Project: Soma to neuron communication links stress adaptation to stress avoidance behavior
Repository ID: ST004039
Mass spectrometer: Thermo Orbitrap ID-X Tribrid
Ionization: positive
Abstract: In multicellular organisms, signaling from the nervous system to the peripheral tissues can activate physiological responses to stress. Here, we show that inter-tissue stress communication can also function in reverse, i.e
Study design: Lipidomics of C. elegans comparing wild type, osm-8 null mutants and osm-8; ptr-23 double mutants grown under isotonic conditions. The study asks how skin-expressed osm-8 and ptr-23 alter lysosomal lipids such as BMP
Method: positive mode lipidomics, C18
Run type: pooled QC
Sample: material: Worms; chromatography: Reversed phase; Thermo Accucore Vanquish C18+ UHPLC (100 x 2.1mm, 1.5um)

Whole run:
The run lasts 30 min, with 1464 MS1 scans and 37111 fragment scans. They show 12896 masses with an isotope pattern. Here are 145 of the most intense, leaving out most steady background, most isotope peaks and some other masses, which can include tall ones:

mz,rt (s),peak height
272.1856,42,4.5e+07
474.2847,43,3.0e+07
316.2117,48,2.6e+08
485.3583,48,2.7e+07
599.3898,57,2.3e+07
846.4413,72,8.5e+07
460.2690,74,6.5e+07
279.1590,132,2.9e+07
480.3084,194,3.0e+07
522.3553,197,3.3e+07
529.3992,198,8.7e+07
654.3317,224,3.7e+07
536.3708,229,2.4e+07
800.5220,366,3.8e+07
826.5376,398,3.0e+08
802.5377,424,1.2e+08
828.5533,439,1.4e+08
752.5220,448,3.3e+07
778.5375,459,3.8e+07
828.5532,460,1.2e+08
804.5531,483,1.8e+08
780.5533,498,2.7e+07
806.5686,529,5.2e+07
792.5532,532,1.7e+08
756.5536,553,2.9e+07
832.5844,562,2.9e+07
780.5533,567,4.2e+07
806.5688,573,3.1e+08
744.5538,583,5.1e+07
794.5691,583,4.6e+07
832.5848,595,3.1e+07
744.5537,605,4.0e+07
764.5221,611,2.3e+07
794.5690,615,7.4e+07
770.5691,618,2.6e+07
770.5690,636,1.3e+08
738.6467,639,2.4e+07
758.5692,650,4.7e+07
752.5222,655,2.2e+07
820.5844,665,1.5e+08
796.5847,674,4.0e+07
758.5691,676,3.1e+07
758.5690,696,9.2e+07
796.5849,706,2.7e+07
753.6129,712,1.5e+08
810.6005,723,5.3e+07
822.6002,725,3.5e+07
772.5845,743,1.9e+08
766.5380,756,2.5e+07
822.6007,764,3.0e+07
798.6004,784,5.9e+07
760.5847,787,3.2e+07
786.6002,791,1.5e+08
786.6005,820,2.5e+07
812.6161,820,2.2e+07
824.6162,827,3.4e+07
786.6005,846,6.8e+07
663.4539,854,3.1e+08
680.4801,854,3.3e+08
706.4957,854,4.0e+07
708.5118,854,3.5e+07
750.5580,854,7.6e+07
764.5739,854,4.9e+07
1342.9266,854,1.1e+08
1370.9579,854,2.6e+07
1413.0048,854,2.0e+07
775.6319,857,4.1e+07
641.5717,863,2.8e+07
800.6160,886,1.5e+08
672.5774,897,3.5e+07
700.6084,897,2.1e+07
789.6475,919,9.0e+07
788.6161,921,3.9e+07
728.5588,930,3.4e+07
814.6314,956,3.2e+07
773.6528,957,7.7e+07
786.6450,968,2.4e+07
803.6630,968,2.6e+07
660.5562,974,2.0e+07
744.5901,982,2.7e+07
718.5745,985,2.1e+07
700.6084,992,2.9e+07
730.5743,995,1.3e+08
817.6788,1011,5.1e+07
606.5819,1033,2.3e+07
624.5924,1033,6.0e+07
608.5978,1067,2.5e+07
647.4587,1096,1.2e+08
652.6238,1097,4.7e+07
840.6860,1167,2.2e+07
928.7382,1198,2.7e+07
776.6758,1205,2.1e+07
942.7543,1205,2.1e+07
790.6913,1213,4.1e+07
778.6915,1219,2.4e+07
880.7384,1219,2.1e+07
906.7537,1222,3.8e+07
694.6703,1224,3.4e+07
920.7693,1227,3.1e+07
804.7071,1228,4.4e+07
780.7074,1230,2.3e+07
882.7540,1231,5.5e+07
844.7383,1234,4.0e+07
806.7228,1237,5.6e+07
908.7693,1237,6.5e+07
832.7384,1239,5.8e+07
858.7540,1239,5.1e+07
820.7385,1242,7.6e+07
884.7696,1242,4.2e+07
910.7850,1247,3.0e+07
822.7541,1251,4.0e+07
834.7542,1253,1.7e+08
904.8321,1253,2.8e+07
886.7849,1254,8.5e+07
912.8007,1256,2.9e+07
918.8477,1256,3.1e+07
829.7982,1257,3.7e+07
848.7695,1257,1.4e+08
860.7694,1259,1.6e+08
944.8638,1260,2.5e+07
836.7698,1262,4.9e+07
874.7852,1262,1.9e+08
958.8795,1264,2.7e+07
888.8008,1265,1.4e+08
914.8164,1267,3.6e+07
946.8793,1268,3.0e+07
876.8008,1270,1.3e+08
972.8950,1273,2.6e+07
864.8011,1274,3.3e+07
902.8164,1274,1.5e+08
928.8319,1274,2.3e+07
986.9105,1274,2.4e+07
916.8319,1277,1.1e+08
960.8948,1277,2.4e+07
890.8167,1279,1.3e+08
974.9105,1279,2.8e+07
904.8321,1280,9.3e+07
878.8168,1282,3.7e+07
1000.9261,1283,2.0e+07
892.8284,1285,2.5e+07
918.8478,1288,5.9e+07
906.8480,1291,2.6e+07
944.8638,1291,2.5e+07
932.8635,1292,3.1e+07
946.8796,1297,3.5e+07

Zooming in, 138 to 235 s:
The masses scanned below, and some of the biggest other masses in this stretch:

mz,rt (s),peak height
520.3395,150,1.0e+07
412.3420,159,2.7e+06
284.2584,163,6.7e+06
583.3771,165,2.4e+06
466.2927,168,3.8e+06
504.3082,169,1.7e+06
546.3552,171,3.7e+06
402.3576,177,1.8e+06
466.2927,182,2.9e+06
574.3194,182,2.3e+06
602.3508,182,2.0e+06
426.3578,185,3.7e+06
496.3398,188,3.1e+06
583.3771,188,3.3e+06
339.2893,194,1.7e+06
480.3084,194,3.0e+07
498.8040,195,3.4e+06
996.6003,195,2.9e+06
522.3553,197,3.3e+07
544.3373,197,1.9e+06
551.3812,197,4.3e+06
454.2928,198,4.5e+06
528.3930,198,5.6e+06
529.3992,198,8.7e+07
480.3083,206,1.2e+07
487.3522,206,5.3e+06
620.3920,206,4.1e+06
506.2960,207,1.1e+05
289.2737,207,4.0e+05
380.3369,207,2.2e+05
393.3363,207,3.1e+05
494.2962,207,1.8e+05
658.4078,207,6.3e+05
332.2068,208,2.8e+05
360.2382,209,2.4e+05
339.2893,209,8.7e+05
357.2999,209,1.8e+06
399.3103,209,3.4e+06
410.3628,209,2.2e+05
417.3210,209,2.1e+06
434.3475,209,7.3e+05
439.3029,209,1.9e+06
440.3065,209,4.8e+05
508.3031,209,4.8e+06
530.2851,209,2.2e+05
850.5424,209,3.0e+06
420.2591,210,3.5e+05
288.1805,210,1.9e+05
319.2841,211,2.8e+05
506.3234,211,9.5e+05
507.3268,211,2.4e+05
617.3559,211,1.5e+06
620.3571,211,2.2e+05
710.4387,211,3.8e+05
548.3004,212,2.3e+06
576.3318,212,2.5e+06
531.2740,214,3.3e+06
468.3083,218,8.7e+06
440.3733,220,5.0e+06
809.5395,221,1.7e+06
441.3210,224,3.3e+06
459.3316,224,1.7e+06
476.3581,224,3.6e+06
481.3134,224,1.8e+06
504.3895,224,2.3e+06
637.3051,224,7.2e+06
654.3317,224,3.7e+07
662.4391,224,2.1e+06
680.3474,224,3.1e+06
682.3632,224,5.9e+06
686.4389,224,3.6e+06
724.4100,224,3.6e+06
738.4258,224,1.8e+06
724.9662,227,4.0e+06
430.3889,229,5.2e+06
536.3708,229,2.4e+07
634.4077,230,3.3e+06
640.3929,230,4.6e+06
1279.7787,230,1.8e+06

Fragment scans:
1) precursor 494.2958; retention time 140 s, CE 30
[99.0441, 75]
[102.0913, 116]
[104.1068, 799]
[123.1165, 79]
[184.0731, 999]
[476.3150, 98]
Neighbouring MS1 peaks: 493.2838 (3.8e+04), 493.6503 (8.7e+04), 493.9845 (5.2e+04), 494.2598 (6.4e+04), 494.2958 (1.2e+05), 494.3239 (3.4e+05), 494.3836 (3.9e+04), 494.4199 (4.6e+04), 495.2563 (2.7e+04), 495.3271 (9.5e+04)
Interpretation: By mass alone: 123.1165 C9H15+, 104.1068 C5H14NO+, 102.0913 C5H12NO+, 99.0441 C5H7O2+. The spectrum may be mixed.

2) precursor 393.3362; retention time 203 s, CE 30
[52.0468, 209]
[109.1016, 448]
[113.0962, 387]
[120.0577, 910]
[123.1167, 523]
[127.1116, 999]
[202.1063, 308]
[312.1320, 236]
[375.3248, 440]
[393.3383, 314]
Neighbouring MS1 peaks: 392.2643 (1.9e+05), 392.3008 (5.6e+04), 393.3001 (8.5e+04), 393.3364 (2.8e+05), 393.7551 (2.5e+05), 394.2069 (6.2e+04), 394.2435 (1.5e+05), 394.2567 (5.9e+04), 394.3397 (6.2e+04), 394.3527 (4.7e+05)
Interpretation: Best ion formula, uncertain: C25H45O3+. The spectrum may be mixed.
Annotated peaks:
109.1016 = C8H13+
113.0962 = C7H13O+
120.0577 = C8H8O+•
123.1167 = C9H15+
127.1116 = C8H15O+
375.3248 = C25H43O2+ (H2O lost)
393.3383 = C25H45O3+ precursor

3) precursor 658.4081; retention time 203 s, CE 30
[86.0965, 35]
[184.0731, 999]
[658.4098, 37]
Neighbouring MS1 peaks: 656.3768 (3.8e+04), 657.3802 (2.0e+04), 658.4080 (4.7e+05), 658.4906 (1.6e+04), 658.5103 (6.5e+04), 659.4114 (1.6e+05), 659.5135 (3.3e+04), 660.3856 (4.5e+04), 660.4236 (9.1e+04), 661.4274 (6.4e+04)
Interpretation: Tentatively the lipid PS O-28:4 (C34H60NO9P, [M+H]+).
Annotated peaks:
184.0731 = C5H15NO4P+
658.4098 = C34H61NO9P+ precursor

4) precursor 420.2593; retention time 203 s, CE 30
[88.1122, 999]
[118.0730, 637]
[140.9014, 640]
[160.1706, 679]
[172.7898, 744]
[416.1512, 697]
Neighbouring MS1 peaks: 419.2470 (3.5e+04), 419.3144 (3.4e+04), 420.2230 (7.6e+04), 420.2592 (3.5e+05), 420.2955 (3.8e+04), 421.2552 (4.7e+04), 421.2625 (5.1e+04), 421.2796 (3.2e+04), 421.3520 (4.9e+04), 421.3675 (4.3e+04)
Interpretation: Best ion formula, uncertain: C20H38NO8+. A better scan would help confirm this. Much of the strong signal is not assigned to this ion.

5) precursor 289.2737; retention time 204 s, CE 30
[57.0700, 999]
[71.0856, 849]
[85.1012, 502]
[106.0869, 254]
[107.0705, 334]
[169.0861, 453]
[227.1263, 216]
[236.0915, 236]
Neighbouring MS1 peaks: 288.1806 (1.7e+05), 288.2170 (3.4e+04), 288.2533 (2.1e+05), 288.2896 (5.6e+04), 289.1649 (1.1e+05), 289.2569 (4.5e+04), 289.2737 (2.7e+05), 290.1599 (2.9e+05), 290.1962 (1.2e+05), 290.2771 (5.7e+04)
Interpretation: Likely formula C17H36O3 ([M+H]+, ion C17H37O3+).
Annotated peaks:
57.0700 = C4H9+
71.0856 = C5H11+
85.1012 = C6H13+
107.0705 = C4H11O3+

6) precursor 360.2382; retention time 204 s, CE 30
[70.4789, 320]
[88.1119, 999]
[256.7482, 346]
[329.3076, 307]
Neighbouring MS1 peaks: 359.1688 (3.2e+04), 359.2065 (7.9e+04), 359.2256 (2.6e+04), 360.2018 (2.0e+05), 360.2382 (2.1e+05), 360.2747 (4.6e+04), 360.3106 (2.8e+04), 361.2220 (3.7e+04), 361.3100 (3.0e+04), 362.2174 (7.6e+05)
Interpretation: Best ion formula, uncertain: C18H34NO6+. A better scan would help confirm this. The spectrum may be mixed.
Annotated peaks:
88.1119 = C5H14N+

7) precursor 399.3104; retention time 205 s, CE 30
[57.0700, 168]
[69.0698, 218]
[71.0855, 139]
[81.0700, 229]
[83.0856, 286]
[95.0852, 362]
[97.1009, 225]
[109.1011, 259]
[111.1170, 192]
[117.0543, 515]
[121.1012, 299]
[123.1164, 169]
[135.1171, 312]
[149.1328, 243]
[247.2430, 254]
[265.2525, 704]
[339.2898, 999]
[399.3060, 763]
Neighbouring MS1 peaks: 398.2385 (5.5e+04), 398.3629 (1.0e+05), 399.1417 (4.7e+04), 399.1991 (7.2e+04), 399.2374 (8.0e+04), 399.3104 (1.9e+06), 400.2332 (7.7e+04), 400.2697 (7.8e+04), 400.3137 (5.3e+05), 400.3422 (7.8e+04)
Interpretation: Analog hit: MG 18:1 | [M+H]+ | delta +42.0106 | +C2H2O. That gives C23H42O5 ([M+H]+). Probably an acetyl group added; the site is not known. Treat the relationship as a lead only.
Annotated peaks:
57.0700 = C4H9+
69.0698 = C5H9+
71.0855 = C5H11+
81.0700 = C6H9+
83.0856 = C6H11+
95.0852 = C7H11+
97.1009 = C7H13+
109.1011 = C8H13+
111.1170 = C8H15+
117.0543 = C5H9O3+
121.1012 = C9H13+
123.1164 = C9H15+
135.1171 = C10H15+
149.1328 = C11H17+
265.2525 = C18H33O+
339.2898 = C21H39O3+ (C2H4O2 lost)
399.3060 = C23H43O5+ precursor

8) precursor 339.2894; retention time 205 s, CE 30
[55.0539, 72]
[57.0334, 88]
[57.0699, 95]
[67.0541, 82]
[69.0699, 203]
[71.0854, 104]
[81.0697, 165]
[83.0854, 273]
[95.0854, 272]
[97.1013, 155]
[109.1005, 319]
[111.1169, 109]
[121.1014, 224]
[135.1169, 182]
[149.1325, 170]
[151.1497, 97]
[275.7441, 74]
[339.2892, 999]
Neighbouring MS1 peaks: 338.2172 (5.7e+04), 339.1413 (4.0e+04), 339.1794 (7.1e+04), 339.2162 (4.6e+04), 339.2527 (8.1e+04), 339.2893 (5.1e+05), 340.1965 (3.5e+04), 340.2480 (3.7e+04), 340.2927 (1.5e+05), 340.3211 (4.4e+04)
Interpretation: Comes out with scan 7, which has this ion among its fragments, so it may be a piece broken off in the ion source. From this scan alone: The ion is C21H39O3+. Class: Glycerolipids. May be an in-source fragment.
Annotated peaks:
55.0539 = C4H7+
57.0334 = C3H5O+
57.0699 = C4H9+
67.0541 = C5H7+
69.0699 = C5H9+
71.0854 = C5H11+
81.0697 = C6H9+
83.0854 = C6H11+
95.0854 = C7H11+
97.1013 = C7H13+
109.1005 = C8H13+
111.1169 = C8H15+
121.1014 = C9H13+
135.1169 = C10H15+
149.1325 = C11H17+
339.2892 = C21H39O3+ precursor

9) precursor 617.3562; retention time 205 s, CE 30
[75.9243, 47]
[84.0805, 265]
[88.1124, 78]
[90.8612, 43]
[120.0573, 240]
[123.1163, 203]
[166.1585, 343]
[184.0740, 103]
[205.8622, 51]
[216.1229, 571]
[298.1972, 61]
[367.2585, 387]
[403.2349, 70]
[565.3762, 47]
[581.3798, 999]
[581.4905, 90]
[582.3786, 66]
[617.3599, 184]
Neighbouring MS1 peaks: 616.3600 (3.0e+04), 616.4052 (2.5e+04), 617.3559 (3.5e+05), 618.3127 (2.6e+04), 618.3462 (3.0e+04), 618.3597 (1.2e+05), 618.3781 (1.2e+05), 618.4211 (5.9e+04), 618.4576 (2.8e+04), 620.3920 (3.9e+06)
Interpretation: Mass differences fit HCl to 581.3798. By mass alone: 166.1585 C11H20N+, 123.1163 C9H15+, 88.1124 C5H14N+, 84.0805 C5H10N+.

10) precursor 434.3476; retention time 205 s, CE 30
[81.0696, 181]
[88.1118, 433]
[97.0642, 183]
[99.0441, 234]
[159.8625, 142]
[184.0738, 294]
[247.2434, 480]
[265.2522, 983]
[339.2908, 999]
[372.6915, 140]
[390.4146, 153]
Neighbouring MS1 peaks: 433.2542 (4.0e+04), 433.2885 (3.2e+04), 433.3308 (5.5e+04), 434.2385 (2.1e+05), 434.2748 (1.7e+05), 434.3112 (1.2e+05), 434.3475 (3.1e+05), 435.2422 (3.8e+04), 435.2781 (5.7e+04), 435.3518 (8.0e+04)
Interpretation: Best ion formula, uncertain: C23H48NO6+. A better scan would help confirm this. The spectrum may be mixed.

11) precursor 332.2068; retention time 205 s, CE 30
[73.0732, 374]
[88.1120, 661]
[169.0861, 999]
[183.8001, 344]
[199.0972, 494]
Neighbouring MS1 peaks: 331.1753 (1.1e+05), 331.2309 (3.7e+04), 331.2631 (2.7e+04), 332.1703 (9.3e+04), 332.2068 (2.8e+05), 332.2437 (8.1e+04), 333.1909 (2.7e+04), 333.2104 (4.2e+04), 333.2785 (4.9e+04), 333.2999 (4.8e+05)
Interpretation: Best ion formula, uncertain: C16H30NO6+.
Annotated peaks:
88.1120 = C5H14N+
169.0861 = C9H13O3+

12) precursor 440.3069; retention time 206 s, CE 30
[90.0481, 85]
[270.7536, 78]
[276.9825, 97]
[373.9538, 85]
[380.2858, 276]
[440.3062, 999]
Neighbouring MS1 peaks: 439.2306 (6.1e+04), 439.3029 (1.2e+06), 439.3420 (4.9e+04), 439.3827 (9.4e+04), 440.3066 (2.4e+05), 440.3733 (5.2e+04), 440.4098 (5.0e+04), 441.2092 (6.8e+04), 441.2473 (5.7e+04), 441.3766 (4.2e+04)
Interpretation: The ion is C23H44NaO6+. The selected precursor is its M+1 isotope peak.

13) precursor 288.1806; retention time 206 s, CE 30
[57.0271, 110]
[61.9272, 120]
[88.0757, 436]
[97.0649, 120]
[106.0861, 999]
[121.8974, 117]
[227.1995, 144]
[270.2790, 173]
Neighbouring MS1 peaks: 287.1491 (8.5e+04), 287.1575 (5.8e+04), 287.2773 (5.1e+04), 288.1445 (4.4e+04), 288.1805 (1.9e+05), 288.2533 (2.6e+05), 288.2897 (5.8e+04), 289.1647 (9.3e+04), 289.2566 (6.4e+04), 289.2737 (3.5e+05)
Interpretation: The ion is C14H26NO5+. A better scan would help confirm this. The spectrum may be mixed.
Annotated peaks:
88.0757 = C4H10NO+
97.0649 = C6H9O+
106.0861 = C4H12NO2+

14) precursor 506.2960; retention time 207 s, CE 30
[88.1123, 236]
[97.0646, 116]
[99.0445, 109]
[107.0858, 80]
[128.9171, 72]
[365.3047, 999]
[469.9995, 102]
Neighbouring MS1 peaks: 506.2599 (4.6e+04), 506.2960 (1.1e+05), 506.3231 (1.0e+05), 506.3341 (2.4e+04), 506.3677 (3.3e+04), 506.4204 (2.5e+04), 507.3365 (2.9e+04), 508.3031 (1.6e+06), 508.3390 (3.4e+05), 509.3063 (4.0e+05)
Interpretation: Candidate ion formulas, none certain: C24H44NO10+ 0.73. If C24H44NO10+: assigned product ions: 365.3047 C23H41O3+, 107.0858 C8H11+, 99.0445 C5H7O2+, 97.0646 C6H9O+. The spectrum may be mixed.

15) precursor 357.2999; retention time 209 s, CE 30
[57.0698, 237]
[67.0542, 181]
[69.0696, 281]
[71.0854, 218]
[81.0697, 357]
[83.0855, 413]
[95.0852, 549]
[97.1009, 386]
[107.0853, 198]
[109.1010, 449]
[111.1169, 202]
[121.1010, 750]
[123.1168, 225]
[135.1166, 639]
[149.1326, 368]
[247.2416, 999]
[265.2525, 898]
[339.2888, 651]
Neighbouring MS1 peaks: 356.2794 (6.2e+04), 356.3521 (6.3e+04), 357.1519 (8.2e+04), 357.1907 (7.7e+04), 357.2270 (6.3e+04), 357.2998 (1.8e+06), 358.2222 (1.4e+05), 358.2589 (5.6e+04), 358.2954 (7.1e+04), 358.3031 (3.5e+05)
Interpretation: [M+H]+ of MG 18:1, C21H40O4; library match, given at the level the spectrum supports. Belongs to monoacylglycerol.
Annotated peaks:
57.0698 = C4H9+
67.0542 = C5H7+
69.0696 = C5H9+
71.0854 = C5H11+
81.0697 = C6H9+
83.0855 = C6H11+
95.0852 = C7H11+
97.1009 = C7H13+
107.0853 = C8H11+
109.1010 = C8H13+
111.1169 = C8H15+
121.1010 = C9H13+
123.1168 = C9H15+
135.1166 = C10H15+
149.1326 = C11H17+
247.2416 = C18H31+
265.2525 = C18H33O+ (C3H8O3 lost)
339.2888 = C21H39O3+ (H2O lost)

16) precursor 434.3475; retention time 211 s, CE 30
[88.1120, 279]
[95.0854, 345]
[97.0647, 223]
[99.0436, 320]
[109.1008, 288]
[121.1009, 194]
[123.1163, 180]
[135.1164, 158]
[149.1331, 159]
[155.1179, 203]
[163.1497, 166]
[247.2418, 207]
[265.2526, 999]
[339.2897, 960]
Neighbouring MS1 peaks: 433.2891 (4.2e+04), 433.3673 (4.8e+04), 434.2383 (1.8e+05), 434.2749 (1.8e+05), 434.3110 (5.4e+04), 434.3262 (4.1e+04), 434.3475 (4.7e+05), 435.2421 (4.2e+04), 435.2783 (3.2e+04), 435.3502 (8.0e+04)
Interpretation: Best ion formula, uncertain: C23H48NO6+. The spectrum may be mixed.
Annotated peaks:
95.0854 = C7H11+
97.0647 = C6H9O+
99.0436 = C5H7O2+
109.1008 = C8H13+
121.1009 = C9H13+
123.1163 = C9H15+
135.1164 = C10H15+
149.1331 = C11H17+
339.2897 = C21H39O3+

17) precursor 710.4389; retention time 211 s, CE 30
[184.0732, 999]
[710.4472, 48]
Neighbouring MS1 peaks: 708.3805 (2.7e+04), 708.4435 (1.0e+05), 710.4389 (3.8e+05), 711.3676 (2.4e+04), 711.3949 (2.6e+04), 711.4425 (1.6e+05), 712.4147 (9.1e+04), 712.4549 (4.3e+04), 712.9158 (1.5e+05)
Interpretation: Tentatively the lipid PS O-32:6 (C38H64NO9P, [M+H]+). A better scan would help confirm this.
Annotated peaks:
184.0732 = C5H15NO4P+

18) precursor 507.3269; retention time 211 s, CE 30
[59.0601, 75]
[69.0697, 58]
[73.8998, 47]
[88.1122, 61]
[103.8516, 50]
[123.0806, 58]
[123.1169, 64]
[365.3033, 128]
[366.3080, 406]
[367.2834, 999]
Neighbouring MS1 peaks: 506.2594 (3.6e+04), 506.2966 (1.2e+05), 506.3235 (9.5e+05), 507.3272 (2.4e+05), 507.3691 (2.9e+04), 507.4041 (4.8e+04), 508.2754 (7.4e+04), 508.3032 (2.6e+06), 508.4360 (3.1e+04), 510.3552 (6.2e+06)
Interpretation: The ion is C25H49NO7P+. Class: Glycerophospholipids. The selected precursor is its M+1 isotope peak.

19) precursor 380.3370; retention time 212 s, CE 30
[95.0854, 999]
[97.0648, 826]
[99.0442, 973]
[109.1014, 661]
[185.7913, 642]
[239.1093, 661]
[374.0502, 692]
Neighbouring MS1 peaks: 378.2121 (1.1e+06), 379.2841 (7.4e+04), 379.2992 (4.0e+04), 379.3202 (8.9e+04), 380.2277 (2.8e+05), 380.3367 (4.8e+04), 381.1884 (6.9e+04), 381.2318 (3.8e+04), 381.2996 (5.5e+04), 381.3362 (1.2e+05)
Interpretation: [M+NH4]+ of C20H42O5; probably 3,6,9,12-Tetraoxatetracosan-1-ol, CCCCCCCCCCCCOCCOCCOCCOCCO or a near isomer. Class: Organooxygen compounds. A better scan would help confirm this. The spectrum may be mixed.
Annotated peaks:
95.0854 = C7H11+
97.0648 = C6H9O+
99.0442 = C5H7O2+
109.1014 = C8H13+

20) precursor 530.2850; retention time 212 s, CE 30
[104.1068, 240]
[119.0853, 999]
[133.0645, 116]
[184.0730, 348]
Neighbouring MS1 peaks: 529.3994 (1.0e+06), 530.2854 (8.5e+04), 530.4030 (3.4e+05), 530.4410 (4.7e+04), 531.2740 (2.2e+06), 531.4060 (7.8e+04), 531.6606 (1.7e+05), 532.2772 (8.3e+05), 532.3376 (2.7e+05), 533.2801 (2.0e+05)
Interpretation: Lipid PE 19:1 (C24H46NO8P, [M+Na]+); chains and positions are not fixed. Another ion of the same compound would help confirm this.
Annotated peaks:
104.1068 = C5H14NO+
119.0853 = C9H11+
133.0645 = C9H9O+

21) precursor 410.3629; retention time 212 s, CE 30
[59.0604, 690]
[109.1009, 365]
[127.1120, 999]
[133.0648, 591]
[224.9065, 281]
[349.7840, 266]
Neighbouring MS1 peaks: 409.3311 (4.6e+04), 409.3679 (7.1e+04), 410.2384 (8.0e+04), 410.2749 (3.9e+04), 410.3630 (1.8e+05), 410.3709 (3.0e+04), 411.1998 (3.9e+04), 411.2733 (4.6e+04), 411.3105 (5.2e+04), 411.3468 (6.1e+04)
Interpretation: Best ion formula, uncertain: C25H48NO3+. A better scan would help confirm this. The spectrum may be mixed.
Annotated peaks:
109.1009 = C8H13+
127.1120 = C8H15O+
133.0648 = C9H9O+

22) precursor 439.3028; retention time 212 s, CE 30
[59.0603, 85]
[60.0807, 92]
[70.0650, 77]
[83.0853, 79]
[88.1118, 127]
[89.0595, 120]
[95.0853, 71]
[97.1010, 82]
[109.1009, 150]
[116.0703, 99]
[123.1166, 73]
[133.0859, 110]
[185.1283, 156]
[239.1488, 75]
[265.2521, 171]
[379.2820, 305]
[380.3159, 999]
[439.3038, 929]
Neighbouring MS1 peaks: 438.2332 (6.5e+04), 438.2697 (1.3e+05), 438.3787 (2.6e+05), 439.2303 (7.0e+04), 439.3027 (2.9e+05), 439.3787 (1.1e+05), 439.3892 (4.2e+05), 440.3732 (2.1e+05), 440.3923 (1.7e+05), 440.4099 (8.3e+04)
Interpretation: Likely formula C23H44O6 ([M+Na]+, ion C23H44NaO6+). The spectrum may be mixed.

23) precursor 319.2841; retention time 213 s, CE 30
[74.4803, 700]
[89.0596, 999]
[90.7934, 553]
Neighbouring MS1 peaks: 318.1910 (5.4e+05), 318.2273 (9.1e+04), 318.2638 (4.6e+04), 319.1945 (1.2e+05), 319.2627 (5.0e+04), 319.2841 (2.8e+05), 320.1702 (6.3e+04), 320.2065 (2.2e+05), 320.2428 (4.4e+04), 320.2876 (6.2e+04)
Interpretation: The ion is C18H39O4+. A better scan would help confirm this. Much of the strong signal is not assigned to this ion.

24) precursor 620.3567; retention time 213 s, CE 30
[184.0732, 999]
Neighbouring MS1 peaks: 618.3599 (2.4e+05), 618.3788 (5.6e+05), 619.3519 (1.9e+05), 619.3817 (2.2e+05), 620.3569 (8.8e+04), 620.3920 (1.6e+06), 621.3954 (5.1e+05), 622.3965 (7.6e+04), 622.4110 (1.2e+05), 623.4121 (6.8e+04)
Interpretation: Candidate ion formulas, none certain: C30H55NO10P+ 0.13. The spectrum may be mixed.

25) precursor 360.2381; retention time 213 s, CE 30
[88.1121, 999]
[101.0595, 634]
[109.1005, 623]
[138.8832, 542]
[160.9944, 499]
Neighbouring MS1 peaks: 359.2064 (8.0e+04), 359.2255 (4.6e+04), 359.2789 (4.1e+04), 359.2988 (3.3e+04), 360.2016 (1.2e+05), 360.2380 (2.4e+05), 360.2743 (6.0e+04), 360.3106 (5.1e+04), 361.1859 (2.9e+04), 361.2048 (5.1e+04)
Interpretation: Best ion formula, uncertain: C18H34NO6+. A better scan would help confirm this.
Annotated peaks:
88.1121 = C5H14N+
101.0595 = C5H9O2+
109.1005 = C8H13+

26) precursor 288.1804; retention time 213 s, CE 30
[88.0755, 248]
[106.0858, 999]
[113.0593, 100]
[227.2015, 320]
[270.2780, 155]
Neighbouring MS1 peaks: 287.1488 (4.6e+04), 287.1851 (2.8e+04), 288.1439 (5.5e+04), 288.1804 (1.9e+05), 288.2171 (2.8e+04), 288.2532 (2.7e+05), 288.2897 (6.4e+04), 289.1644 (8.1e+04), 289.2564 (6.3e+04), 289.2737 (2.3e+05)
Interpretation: Best ion formula, uncertain: C14H26NO5+. A better scan would help confirm this. The spectrum may be mixed.
Annotated peaks:
88.0755 = C4H10NO+
106.0858 = C4H12NO2+
113.0593 = C6H9O2+

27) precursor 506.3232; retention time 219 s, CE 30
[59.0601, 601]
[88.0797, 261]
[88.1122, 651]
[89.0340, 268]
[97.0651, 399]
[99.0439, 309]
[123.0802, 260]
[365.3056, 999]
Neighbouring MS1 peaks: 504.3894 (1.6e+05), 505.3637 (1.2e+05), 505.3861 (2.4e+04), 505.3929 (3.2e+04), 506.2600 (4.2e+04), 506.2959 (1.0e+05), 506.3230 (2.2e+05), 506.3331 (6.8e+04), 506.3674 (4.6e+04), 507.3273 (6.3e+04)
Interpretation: Tentatively the lipid LPE 20:2 (C25H48NO7P, [M+H]+). A better scan would help confirm this. The spectrum may be mixed.
Annotated peaks:
88.1122 = C5H14N+
97.0651 = C6H9O+
99.0439 = C5H7O2+
123.0802 = C8H11O+

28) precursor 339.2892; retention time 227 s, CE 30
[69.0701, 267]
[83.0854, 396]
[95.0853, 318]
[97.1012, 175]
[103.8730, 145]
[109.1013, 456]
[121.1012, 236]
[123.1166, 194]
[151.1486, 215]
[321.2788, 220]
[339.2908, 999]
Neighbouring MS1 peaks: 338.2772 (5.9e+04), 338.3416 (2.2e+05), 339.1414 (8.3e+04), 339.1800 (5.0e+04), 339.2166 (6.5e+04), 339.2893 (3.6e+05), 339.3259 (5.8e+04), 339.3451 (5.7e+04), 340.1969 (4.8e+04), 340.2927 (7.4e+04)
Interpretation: This mass peaks at the same time as that of scan 15, and the two masses fit one molecule, C21H40O4, as [M+H]+ there and [M+H-H2O]+ here. The ion is then C21H39O3+.
Annotated peaks:
69.0701 = C5H9+
83.0854 = C6H11+
95.0853 = C7H11+
97.1012 = C7H13+
109.1013 = C8H13+
121.1012 = C9H13+
123.1166 = C9H15+
151.1486 = C11H19+
321.2788 = C21H37O2+ (H2O lost)
339.2908 = C21H39O3+ precursor

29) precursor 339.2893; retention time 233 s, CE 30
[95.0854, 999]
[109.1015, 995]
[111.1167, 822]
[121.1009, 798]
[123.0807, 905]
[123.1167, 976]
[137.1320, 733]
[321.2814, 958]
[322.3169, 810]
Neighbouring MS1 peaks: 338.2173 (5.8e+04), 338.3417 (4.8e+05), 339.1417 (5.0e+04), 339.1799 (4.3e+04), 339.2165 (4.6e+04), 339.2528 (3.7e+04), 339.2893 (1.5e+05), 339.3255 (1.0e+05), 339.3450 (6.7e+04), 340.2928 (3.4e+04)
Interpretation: This mass peaks at the same time as that of scan 15, and the two masses fit one molecule, C21H40O4, as [M+H]+ there and [M+H-H2O]+ here. So this ion is probably C21H39O3+.
Annotated peaks:
95.0854 = C7H11+
109.1015 = C8H13+
111.1167 = C8H15+
121.1009 = C9H13+
123.0807 = C8H11O+
123.1167 = C9H15+
137.1320 = C10H17+

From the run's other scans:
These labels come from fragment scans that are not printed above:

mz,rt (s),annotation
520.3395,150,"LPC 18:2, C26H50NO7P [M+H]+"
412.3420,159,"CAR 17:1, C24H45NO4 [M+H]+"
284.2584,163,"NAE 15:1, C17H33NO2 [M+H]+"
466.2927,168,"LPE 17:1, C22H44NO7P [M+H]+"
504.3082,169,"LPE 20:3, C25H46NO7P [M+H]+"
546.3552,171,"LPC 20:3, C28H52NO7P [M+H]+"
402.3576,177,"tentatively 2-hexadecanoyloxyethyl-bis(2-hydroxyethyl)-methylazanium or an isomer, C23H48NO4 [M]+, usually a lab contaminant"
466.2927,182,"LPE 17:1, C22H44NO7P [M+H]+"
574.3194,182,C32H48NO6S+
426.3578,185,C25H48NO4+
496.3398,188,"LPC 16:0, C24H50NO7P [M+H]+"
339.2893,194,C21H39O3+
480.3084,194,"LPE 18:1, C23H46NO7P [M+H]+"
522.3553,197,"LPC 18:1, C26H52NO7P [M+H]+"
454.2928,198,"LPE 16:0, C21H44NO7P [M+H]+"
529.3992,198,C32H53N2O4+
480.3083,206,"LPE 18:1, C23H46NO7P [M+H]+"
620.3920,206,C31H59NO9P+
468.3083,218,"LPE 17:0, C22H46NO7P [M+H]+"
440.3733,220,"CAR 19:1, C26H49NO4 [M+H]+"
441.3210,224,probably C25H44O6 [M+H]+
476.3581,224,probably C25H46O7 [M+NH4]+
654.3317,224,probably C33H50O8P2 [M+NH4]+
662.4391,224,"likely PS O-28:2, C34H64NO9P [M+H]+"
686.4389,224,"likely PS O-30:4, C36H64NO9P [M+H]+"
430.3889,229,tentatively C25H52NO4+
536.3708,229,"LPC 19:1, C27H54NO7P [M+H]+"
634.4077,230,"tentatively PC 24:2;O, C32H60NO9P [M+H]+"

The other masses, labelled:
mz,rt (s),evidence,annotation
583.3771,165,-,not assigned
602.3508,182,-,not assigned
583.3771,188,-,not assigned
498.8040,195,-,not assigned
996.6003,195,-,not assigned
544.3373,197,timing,probably [M+Na]+ of the molecule that gives 522.3553 (LPC 18:1)
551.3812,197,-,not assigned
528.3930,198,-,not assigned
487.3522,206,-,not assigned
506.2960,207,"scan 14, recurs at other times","not assigned (perhaps background, or a peak's tail)"
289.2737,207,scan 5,probably C17H36O3 [M+H]+
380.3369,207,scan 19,"likely 3,6,9,12-Tetraoxatetracosan-1-ol or an isomer, C20H42O5 [M+NH4]+ (the spectrum may be mixed), usually a lab contaminant"
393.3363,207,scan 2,tentatively C25H45O3+ (the spectrum may be mixed)
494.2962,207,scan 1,not assigned
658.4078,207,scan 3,"tentatively PS O-28:4, C34H60NO9P [M+H]+"
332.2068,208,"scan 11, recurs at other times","tentatively C16H30NO6+ (perhaps background, or a peak's tail)"
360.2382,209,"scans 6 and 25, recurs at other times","tentatively C18H34NO6+ (the spectrum may be mixed) (perhaps background, or a peak's tail)"
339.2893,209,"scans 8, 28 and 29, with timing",probably [M+H-H2O]+ of the molecule that gives 357.2999 (putatively MG 18:1)
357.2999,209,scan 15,"putatively MG 18:1, C21H40O4 [M+H]+"
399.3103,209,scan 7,probably C23H42O5 [M+H]+
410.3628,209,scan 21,tentatively C25H48NO3+ (the spectrum may be mixed)
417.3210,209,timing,probably [M+H]+ of the molecule that gives 439.3029 (C23H44O6)
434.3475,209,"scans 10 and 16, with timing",probably [M+NH4]+ of the molecule that gives 439.3029 (C23H44O6)
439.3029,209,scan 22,probably C23H44O6 [M+Na]+ (the spectrum may be mixed)
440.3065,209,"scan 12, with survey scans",probably an isotope peak of 439.3029
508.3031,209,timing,probably [M+H]+ of the molecule that gives 530.2851 (likely PE 19:1)
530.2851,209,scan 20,"likely PE 19:1, C24H46NO8P [M+Na]+"
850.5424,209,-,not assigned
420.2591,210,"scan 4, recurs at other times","tentatively C20H38NO8+ (the spectrum may be mixed) (perhaps background, or a peak's tail)"
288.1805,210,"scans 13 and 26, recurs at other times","probably C14H26NO5+ (the spectrum may be mixed) (perhaps background, or a peak's tail)"
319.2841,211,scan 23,probably C18H39O4+ (the spectrum may be mixed)
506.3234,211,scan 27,"tentatively LPE 20:2, C25H48NO7P [M+H]+ (the spectrum may be mixed)"
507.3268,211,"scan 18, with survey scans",probably an isotope peak of 506.3234
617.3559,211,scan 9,not assigned
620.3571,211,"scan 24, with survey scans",probably an isotope peak of 617.3559
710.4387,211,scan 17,"tentatively PS O-32:6, C38H64NO9P [M+H]+"
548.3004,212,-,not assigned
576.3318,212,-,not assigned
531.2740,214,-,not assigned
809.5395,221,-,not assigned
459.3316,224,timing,probably [M+H]+ of the molecule that gives 476.3581 (C25H46O7)
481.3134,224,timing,probably [M+Na]+ of the molecule that gives 476.3581 (C25H46O7)
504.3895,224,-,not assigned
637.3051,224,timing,probably [M+H]+ of the molecule that gives 654.3317 (C33H50O8P2)
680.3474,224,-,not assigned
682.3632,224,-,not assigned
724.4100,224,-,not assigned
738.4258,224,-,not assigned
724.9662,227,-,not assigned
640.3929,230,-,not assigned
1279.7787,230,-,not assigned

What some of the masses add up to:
- At 197 s, 2 masses probably come from one molecule, LPC 18:1 (C26H52NO7P): 522.3553 [M+H]+ and 544.3373 [M+Na]+.
- At 209 s, 2 masses probably come from one molecule, putatively MG 18:1 (C21H40O4): 357.2999 [M+H]+ and 339.2893 [M+H-H2O]+.
- At 209 s, 2 masses probably come from one molecule, likely PE 19:1 (C24H46NO8P): 530.2851 [M+Na]+ and 508.3031 [M+H]+.
- At 209 s, 3 masses probably come from one molecule, C23H44O6: 439.3029 [M+Na]+, 417.3210 [M+H]+ and 434.3475 [M+NH4]+.
- At 224 s, 2 masses probably come from one molecule, C33H50O8P2: 654.3317 [M+NH4]+ and 637.3051 [M+H]+.
- At 224 s, 3 masses probably come from one molecule, C25H46O7: 476.3581 [M+NH4]+, 459.3316 [M+H]+ and 481.3134 [M+Na]+.